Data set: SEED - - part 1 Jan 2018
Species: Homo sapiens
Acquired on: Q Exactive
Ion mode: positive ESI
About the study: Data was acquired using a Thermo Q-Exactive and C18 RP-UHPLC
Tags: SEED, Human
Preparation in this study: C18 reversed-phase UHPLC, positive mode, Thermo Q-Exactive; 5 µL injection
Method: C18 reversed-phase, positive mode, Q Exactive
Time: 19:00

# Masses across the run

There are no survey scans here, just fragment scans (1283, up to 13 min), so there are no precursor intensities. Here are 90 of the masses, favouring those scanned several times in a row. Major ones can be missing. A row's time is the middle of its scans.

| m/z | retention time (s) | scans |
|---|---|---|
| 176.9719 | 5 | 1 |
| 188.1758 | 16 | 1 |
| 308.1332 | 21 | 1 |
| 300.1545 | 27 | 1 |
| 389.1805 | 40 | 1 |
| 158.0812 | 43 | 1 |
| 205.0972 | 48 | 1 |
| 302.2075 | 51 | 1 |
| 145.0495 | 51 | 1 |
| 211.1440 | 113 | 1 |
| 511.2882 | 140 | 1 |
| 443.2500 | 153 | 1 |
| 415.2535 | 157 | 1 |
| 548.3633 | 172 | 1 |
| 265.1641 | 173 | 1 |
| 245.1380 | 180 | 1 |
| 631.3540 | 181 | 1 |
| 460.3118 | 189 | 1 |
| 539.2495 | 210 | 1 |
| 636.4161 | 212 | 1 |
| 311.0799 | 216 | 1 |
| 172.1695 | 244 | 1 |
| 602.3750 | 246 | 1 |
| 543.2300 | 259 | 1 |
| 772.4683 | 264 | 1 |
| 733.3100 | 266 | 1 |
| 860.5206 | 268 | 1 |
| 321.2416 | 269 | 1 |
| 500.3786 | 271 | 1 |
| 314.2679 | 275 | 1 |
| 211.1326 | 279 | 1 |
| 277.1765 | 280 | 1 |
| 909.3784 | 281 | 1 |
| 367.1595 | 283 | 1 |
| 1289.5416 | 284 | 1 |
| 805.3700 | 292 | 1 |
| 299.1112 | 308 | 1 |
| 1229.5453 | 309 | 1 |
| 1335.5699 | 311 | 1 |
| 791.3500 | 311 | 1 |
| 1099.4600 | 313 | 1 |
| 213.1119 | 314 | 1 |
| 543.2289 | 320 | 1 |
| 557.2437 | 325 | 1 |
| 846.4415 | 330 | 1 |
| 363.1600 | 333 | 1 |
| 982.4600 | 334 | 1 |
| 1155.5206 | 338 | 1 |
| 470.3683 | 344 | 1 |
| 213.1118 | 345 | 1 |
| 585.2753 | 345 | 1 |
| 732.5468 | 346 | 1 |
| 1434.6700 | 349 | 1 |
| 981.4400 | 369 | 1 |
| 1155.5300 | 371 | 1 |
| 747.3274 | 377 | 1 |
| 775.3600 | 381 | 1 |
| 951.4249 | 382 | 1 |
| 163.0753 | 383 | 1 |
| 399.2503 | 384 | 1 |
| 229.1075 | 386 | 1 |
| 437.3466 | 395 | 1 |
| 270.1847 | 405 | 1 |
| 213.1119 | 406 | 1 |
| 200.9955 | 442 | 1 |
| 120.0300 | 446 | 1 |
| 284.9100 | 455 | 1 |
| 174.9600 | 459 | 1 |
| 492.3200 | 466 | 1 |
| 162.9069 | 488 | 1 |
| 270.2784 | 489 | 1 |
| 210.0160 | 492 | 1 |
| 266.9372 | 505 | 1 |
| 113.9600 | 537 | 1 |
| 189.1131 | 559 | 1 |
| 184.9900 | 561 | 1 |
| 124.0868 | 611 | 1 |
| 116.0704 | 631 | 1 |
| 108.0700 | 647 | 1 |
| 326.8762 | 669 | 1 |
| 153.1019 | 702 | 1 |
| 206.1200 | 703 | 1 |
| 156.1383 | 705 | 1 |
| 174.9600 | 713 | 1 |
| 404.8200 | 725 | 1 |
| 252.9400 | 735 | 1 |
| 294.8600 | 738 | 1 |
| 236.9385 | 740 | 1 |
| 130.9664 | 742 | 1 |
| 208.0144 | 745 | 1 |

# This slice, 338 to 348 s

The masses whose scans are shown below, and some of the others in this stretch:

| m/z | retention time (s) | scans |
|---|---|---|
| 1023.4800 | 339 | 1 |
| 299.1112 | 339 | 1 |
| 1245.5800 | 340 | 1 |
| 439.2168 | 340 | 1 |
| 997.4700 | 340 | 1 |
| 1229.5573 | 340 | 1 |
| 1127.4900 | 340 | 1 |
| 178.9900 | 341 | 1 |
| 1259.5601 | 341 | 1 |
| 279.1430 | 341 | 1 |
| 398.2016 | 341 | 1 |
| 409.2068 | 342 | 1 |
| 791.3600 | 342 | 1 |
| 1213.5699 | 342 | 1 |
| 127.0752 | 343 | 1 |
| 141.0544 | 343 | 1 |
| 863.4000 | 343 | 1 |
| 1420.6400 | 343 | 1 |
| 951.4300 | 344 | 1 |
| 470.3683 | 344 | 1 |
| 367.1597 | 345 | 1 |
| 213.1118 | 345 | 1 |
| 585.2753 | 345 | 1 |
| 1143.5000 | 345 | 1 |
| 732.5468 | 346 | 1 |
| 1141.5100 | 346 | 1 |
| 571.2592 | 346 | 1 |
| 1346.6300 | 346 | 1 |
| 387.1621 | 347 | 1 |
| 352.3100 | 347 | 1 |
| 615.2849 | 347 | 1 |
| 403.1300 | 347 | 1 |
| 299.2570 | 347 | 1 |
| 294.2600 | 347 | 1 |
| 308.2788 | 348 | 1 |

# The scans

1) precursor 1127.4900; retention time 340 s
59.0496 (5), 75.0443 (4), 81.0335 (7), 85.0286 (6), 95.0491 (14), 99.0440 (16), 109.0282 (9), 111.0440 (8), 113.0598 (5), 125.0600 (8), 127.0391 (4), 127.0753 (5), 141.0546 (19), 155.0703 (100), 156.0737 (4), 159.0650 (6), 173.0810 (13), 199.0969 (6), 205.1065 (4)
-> Tentatively Demethyl chromomycin A4, COC(C(=O)C(O)C(C)O)C1Cc2cc3cc(OC4CC(OC5CC(O)C(OC)C(C)O5)C(OC(C)=O)C(C)O4)c(C)c(O)c3c(O)c2C(=O)C1OC1CC(OC2CC(OC3CC(C)(O)C(O)C(C)O3)C(O)C(C)O2)C(O)CO1 or a related isomer (C54H78O25, [M+H]+).
Fragment ions: 59.0496 C3H7O+; 81.0335 C5H5O+; 85.0286 C4H5O2+; 95.0491 C6H7O+; 99.0440 C5H7O2+; 109.0282 C6H5O2+; 111.0440 C6H7O2+; 113.0598 C6H9O2+; 125.0600 C7H9O2+; 127.0753 C7H11O2+; 141.0546 C7H9O3+; 155.0703 C8H11O3+; 159.0650 C7H11O4+; 173.0810 C8H13O4+; 199.0969 C10H15O4+; 205.1065 C9H17O5+

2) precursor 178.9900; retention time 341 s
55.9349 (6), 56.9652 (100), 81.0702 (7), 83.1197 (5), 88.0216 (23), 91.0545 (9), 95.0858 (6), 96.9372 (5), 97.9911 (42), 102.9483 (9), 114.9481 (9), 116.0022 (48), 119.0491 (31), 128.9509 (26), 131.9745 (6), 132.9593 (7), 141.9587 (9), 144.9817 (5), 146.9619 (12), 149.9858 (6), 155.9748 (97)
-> Reads as inorganic or metal-containing ion.

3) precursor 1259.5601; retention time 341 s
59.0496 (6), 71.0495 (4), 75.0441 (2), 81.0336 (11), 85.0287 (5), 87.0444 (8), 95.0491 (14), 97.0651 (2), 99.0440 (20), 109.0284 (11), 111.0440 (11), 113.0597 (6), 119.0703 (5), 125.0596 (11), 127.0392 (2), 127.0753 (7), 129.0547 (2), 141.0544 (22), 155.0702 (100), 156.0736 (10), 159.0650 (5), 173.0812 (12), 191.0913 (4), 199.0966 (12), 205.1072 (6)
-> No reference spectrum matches. No formula scored well. By mass alone: 155.0702 C8H11O3+, 127.0753 C7H11O2+, 125.0596 C7H9O2+, 113.0597 C6H9O2+, 111.0440 C6H7O2+, 109.0284 C6H5O2+, 99.0440 C5H7O2+, 95.0491 C6H7O+, 87.0444 C4H7O2+, 85.0287 C4H5O2+, 81.0336 C5H5O+, 59.0496 C3H7O+.

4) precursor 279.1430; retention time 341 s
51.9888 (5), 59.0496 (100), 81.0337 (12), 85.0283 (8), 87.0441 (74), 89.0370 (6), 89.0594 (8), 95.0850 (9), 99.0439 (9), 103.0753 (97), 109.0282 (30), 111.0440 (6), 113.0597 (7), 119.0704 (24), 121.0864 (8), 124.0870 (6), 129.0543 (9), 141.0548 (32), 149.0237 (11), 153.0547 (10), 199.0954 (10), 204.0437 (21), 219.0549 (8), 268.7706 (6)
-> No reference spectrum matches. Formula candidates: C12H23O7+ 0.79. Top candidate: [M+H]+ of C12H22O7. Under C12H23O7+: fragment formulas: 153.0547 C8H9O3+, 149.0237 C8H5O3+, 141.0548 C7H9O3+, 129.0543 C6H9O3+, 121.0864 C5H13O3+, 119.0704 C5H11O3+, 113.0597 C6H9O2+, 111.0440 C6H7O2+, 109.0282 C6H5O2+, 103.0753 C5H11O2+, 99.0439 C5H7O2+, 95.0850 C7H11+, 89.0594 C4H9O2+, 87.0441 C4H7O2+, 85.0283 C4H5O2+, 81.0337 C5H5O+, 59.0496 C3H7O+.

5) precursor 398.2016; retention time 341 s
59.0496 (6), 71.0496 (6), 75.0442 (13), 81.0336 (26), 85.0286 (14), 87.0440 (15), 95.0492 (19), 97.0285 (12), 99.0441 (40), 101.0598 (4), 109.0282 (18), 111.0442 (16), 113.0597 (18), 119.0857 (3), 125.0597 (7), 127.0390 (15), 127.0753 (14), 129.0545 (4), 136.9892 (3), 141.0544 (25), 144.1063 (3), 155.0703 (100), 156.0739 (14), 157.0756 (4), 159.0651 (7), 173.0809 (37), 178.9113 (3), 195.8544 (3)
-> Ion C16H32NO10+, likely [M+NH4]+ of C16H28O10; structure open.
Fragment ions: 59.0496 C3H7O+; 71.0496 C4H7O+; 75.0442 C3H7O2+; 81.0336 C5H5O+; 85.0286 C4H5O2+; 87.0440 C4H7O2+; 95.0492 C6H7O+; 97.0285 C5H5O2+; 99.0441 C5H7O2+; 109.0282 C6H5O2+; 111.0442 C6H7O2+; 113.0597 C6H9O2+; 125.0597 C7H9O2+; 127.0390 C6H7O3+; 127.0753 C7H11O2+; 141.0544 C7H9O3+; 155.0703 C8H11O3+; 159.0651 C7H11O4+; 173.0809 C8H13O4+

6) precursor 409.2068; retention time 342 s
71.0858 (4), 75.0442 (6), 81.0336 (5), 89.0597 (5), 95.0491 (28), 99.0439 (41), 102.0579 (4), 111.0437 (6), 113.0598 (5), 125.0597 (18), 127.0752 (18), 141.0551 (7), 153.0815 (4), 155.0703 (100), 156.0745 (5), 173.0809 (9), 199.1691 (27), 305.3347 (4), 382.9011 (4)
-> Best ion formula, uncertain: C18H33O10+.
Fragment ions: 75.0442 C3H7O2+; 81.0336 C5H5O+; 89.0597 C4H9O2+; 95.0491 C6H7O+; 99.0439 C5H7O2+; 111.0437 C6H7O2+; 113.0598 C6H9O2+; 125.0597 C7H9O2+; 127.0752 C7H11O2+; 141.0551 C7H9O3+; 155.0703 C8H11O3+; 173.0809 C8H13O4+; 199.1691 C12H23O2+
Candidates, with the chance of each: 4,5-dimethoxy-2-(methoxymethyl)-3,4-dihydro-2H-pyran-3-ol, COCC1OC=C(OC)C(OC)C1O as [2M+H]+: 6%; COCC1OC(OC2C3COC(O3)C(OC)C2OC)C(OC)C(OC)C1OC as [M+H]+: 4%; something else: 90%

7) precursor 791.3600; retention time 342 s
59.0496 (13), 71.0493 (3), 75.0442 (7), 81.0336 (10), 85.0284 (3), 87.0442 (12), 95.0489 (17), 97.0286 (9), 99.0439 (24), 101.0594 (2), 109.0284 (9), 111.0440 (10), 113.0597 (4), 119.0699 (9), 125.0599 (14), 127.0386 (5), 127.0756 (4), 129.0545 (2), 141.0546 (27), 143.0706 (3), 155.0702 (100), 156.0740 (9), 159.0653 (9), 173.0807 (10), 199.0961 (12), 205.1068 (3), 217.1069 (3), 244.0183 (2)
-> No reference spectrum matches. No formula scored well. By mass alone: 159.0653 C7H11O4+, 155.0702 C8H11O3+, 141.0546 C7H9O3+, 125.0599 C7H9O2+, 119.0699 C5H11O3+, 111.0440 C6H7O2+, 109.0284 C6H5O2+, 99.0439 C5H7O2+, 97.0286 C5H5O2+, 87.0442 C4H7O2+, 81.0336 C5H5O+, 75.0442 C3H7O2+, 59.0496 C3H7O+.

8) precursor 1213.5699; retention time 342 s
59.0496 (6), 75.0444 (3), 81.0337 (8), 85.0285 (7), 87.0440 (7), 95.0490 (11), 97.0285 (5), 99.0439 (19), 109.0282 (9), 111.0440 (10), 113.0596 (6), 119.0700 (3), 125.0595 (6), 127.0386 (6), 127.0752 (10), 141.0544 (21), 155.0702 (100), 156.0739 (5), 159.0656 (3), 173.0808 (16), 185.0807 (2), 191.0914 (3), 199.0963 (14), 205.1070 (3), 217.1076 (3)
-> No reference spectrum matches. No formula scored well. By mass alone: 155.0702 C8H11O3+, 141.0544 C7H9O3+, 127.0752 C7H11O2+, 125.0595 C7H9O2+, 113.0596 C6H9O2+, 111.0440 C6H7O2+, 109.0282 C6H5O2+, 99.0439 C5H7O2+, 95.0490 C6H7O+, 87.0440 C4H7O2+, 85.0285 C4H5O2+, 81.0337 C5H5O+, 59.0496 C3H7O+.

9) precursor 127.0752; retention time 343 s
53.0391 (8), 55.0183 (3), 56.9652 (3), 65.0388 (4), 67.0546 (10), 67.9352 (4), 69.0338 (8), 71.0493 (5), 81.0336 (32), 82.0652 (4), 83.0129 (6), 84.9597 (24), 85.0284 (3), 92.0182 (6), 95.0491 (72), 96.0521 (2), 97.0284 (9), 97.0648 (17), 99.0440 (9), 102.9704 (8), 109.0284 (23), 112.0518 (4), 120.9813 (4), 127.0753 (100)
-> Ion C7H11O2+, likely [M+H]+ of C7H10O2; structure open.
Fragment ions: 53.0391 C4H5+ loss of C3H6O2; 55.0183 C3H3O+ loss of C4H8O; 65.0388 C5H5+ loss of C2H6O2; 67.0546 C5H7+ loss of C2H4O2; 69.0338 C4H5O+ loss of C3H6O; 71.0493 C4H7O+ loss of C3H4O; 81.0336 C5H5O+ loss of C2H6O; 83.0129 C4H3O2+ loss of C3H8; 85.0284 C4H5O2+ loss of C3H6; 95.0491 C6H7O+ loss of CH4O; 97.0284 C5H5O2+ loss of C2H6; 97.0648 C6H9O+ loss of CH2O; 99.0440 C5H7O2+ loss of C2H4; 127.0753 C7H11O2+ (precursor)

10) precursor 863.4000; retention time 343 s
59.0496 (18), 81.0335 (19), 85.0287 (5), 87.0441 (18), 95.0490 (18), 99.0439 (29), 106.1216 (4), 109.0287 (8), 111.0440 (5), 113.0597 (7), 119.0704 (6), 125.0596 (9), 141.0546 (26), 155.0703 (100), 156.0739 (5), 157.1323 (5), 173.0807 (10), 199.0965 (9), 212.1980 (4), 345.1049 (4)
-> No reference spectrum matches. No formula scored well. By mass alone: 155.0703 C8H11O3+, 141.0546 C7H9O3+, 125.0596 C7H9O2+, 119.0704 C5H11O3+, 113.0597 C6H9O2+, 111.0440 C6H7O2+, 109.0287 C6H5O2+, 99.0439 C5H7O2+, 95.0490 C6H7O+, 87.0441 C4H7O2+, 85.0287 C4H5O2+, 81.0335 C5H5O+, 59.0496 C3H7O+.

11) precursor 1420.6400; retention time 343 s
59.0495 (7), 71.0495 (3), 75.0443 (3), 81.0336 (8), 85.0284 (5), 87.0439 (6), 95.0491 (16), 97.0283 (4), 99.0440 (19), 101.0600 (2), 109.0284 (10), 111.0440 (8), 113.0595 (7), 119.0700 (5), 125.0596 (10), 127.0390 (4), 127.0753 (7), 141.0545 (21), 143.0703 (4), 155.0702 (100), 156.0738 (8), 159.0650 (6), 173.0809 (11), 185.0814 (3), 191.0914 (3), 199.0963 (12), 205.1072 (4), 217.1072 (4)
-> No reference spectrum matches. No formula scored well. By mass alone: 155.0702 C8H11O3+, 141.0545 C7H9O3+, 127.0753 C7H11O2+, 125.0596 C7H9O2+, 111.0440 C6H7O2+, 109.0284 C6H5O2+, 99.0440 C5H7O2+, 95.0491 C6H7O+, 87.0439 C4H7O2+, 85.0284 C4H5O2+, 81.0336 C5H5O+, 59.0495 C3H7O+.

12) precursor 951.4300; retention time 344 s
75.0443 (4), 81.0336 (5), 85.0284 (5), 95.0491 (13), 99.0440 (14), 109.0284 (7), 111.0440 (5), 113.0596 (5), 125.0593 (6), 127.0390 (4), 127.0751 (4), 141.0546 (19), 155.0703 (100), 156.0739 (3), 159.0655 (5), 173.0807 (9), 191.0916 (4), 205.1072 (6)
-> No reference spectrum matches. No formula scored well. By mass alone: 155.0703 C8H11O3+, 141.0546 C7H9O3+, 109.0284 C6H5O2+, 99.0440 C5H7O2+, 95.0491 C6H7O+, 85.0284 C4H5O2+.

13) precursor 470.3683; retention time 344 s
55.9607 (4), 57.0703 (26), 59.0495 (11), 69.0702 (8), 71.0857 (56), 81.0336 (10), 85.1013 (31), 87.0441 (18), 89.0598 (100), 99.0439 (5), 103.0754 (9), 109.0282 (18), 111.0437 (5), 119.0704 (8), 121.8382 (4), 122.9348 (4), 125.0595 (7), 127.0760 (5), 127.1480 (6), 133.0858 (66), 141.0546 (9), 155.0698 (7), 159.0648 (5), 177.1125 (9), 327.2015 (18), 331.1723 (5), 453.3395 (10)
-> Tentatively CCCCCCCCCOCCOCCOCCOCCOCCOCCOCCO or a related isomer (C23H48O8, [M+NH4]+). Likely class: Organooxygen compounds.
Fragment ions: 57.0703 C4H9+; 59.0495 C3H7O+; 69.0702 C5H9+; 71.0857 C5H11+; 81.0336 C5H5O+; 85.1013 C6H13+; 87.0441 C4H7O2+; 89.0598 C4H9O2+; 99.0439 C5H7O2+; 103.0754 C5H11O2+; 109.0282 C6H5O2+; 111.0437 C6H7O2+; 119.0704 C5H11O3+; 125.0595 C7H9O2+; 127.0760 C7H11O2+; 127.1480 C9H19+; 133.0858 C6H13O3+; 141.0546 C7H9O3+; 155.0698 C8H11O3+; 159.0648 C7H11O4+; 177.1125 C8H17O4+; 327.2015 C14H31O8+
Candidates for C23H48O8 [M+NH4]+, with the chance of each: CCCCCCCCCOCCOCCOCCOCCOCCOCCOCCO: 41%; CCC(C)CCCCCOCCOCCOCCOCCOCCOCCOCCO (in silico): 3%; CC(C)CCCCCCOCCOCCOCCOCCOCCOCCOCCO (in silico): 3%; something else: 53%

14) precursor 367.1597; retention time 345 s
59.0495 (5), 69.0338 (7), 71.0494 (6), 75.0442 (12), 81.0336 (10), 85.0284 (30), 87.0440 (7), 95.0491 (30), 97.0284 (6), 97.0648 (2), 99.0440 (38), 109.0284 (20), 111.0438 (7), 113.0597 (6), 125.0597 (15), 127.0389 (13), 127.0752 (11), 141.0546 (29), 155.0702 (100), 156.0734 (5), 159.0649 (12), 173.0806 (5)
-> Best ion formula, uncertain: C15H27O10+.
Fragment ions: 59.0495 C3H7O+; 69.0338 C4H5O+; 71.0494 C4H7O+; 75.0442 C3H7O2+; 81.0336 C5H5O+; 85.0284 C4H5O2+; 87.0440 C4H7O2+; 95.0491 C6H7O+; 97.0284 C5H5O2+; 99.0440 C5H7O2+; 109.0284 C6H5O2+; 111.0438 C6H7O2+; 113.0597 C6H9O2+; 125.0597 C7H9O2+; 127.0389 C6H7O3+; 127.0752 C7H11O2+; 141.0546 C7H9O3+; 155.0702 C8H11O3+; 159.0649 C7H11O4+; 173.0806 C8H13O4+

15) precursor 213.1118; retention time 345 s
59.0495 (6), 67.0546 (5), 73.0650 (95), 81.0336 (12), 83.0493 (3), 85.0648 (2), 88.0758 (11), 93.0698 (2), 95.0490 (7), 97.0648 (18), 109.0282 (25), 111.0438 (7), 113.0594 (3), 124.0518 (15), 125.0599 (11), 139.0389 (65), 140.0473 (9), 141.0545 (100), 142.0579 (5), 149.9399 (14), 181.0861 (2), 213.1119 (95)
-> Ion C11H17O4+, likely [M+H]+ of C11H16O4; structure open.
Fragment ions: 59.0495 C3H7O+; 67.0546 C5H7+; 73.0650 C4H9O+; 81.0336 C5H5O+; 95.0490 C6H7O+; 97.0648 C6H9O+; 109.0282 C6H5O2+; 111.0438 C6H7O2+; 124.0518 C7H8O2+•; 125.0599 C7H9O2+ loss of C4H8O2; 139.0389 C7H7O3+ loss of C4H10O; 141.0545 C7H9O3+ loss of C4H8O; 213.1119 C11H17O4+ (precursor)

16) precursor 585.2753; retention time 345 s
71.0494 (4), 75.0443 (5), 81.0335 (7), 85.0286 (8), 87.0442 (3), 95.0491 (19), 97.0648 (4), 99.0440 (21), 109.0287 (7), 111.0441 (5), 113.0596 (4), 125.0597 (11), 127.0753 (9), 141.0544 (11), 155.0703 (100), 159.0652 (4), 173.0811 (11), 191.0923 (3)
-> Best ion formula, uncertain: C25H45O15+.
Fragment ions: 75.0443 C3H7O2+; 81.0335 C5H5O+; 85.0286 C4H5O2+; 95.0491 C6H7O+; 99.0440 C5H7O2+; 109.0287 C6H5O2+; 111.0441 C6H7O2+; 113.0596 C6H9O2+; 125.0597 C7H9O2+; 127.0753 C7H11O2+; 141.0544 C7H9O3+; 155.0703 C8H11O3+; 173.0811 C8H13O4+

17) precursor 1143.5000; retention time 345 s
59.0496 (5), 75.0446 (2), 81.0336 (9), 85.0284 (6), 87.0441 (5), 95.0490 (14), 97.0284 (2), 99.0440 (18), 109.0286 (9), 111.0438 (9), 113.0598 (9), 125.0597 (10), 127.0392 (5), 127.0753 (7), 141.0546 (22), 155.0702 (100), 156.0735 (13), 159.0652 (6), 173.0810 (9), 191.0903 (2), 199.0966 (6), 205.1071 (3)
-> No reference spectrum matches. No formula scored well. By mass alone: 155.0702 C8H11O3+, 141.0546 C7H9O3+, 127.0753 C7H11O2+, 127.0392 C6H7O3+, 125.0597 C7H9O2+, 113.0598 C6H9O2+, 109.0286 C6H5O2+, 99.0440 C5H7O2+, 95.0490 C6H7O+, 87.0441 C4H7O2+, 85.0284 C4H5O2+, 81.0336 C5H5O+, 59.0496 C3H7O+.

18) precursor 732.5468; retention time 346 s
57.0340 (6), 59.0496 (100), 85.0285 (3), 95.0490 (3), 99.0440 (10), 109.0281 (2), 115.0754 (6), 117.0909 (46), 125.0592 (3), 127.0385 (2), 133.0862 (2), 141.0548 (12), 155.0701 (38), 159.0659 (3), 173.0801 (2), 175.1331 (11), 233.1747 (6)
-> Tentatively PPG (12), CC(O)COC(C)COC(C)COC(C)COC(C)COC(C)COC(C)COC(C)COC(C)COC(C)COC(C)COC(C)CO (C36H74O13, [M+NH4]+).
Fragment ions: 57.0340 C3H5O+; 59.0496 C3H7O+; 99.0440 C5H7O2+; 115.0754 C6H11O2+; 117.0909 C6H13O2+; 141.0548 C7H9O3+; 155.0701 C8H11O3+; 175.1331 C9H19O3+; 233.1747 C12H25O4+
Candidates for C36H74O13 [M+NH4]+, with the chance of each: PPG (12), CC(O)COC(C)COC(C)COC(C)COC(C)COC(C)COC(C)COC(C)COC(C)COC(C)COC(C)COC(C)CO: 52%; something else: 48%

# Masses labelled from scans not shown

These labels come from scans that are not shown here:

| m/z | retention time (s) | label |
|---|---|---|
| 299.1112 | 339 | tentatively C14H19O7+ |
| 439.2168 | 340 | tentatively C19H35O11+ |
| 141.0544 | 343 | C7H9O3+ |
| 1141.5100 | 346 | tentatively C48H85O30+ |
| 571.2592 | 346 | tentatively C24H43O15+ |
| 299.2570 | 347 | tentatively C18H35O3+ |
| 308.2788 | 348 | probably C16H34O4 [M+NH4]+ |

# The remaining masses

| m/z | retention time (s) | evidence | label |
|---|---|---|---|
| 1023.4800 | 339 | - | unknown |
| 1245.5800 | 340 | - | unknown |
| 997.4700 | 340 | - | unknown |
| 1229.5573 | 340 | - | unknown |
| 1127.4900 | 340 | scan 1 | tentatively Demethyl chromomycin A4 or an isomer, C54H78O25 [M+H]+ |
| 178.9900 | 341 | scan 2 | probably an inorganic or metal-containing ion |
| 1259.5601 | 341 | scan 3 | unknown |
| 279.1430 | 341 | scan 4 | unknown |
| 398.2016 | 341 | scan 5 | probably C16H28O10 [M+NH4]+ |
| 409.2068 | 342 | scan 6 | tentatively C18H33O10+ |
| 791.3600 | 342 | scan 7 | unknown |
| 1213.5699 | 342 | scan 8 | unknown |
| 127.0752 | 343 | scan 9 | probably C7H10O2 [M+H]+ |
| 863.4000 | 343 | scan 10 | unknown |
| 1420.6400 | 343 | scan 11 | unknown |
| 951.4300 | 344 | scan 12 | unknown |
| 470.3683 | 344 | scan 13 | tentatively CCCCCCCCCOCCOCCOCCOCCOCCOCCOCCO or an isomer, C23H48O8 [M+NH4]+, usually a lab contaminant |
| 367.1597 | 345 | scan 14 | tentatively C15H27O10+ |
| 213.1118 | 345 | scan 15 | probably C11H16O4 [M+H]+ |
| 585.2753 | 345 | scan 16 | tentatively C25H45O15+ |
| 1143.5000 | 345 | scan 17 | unknown |
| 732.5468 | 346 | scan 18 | tentatively PPG (12), C36H74O13 [M+NH4]+, usually a lab contaminant |
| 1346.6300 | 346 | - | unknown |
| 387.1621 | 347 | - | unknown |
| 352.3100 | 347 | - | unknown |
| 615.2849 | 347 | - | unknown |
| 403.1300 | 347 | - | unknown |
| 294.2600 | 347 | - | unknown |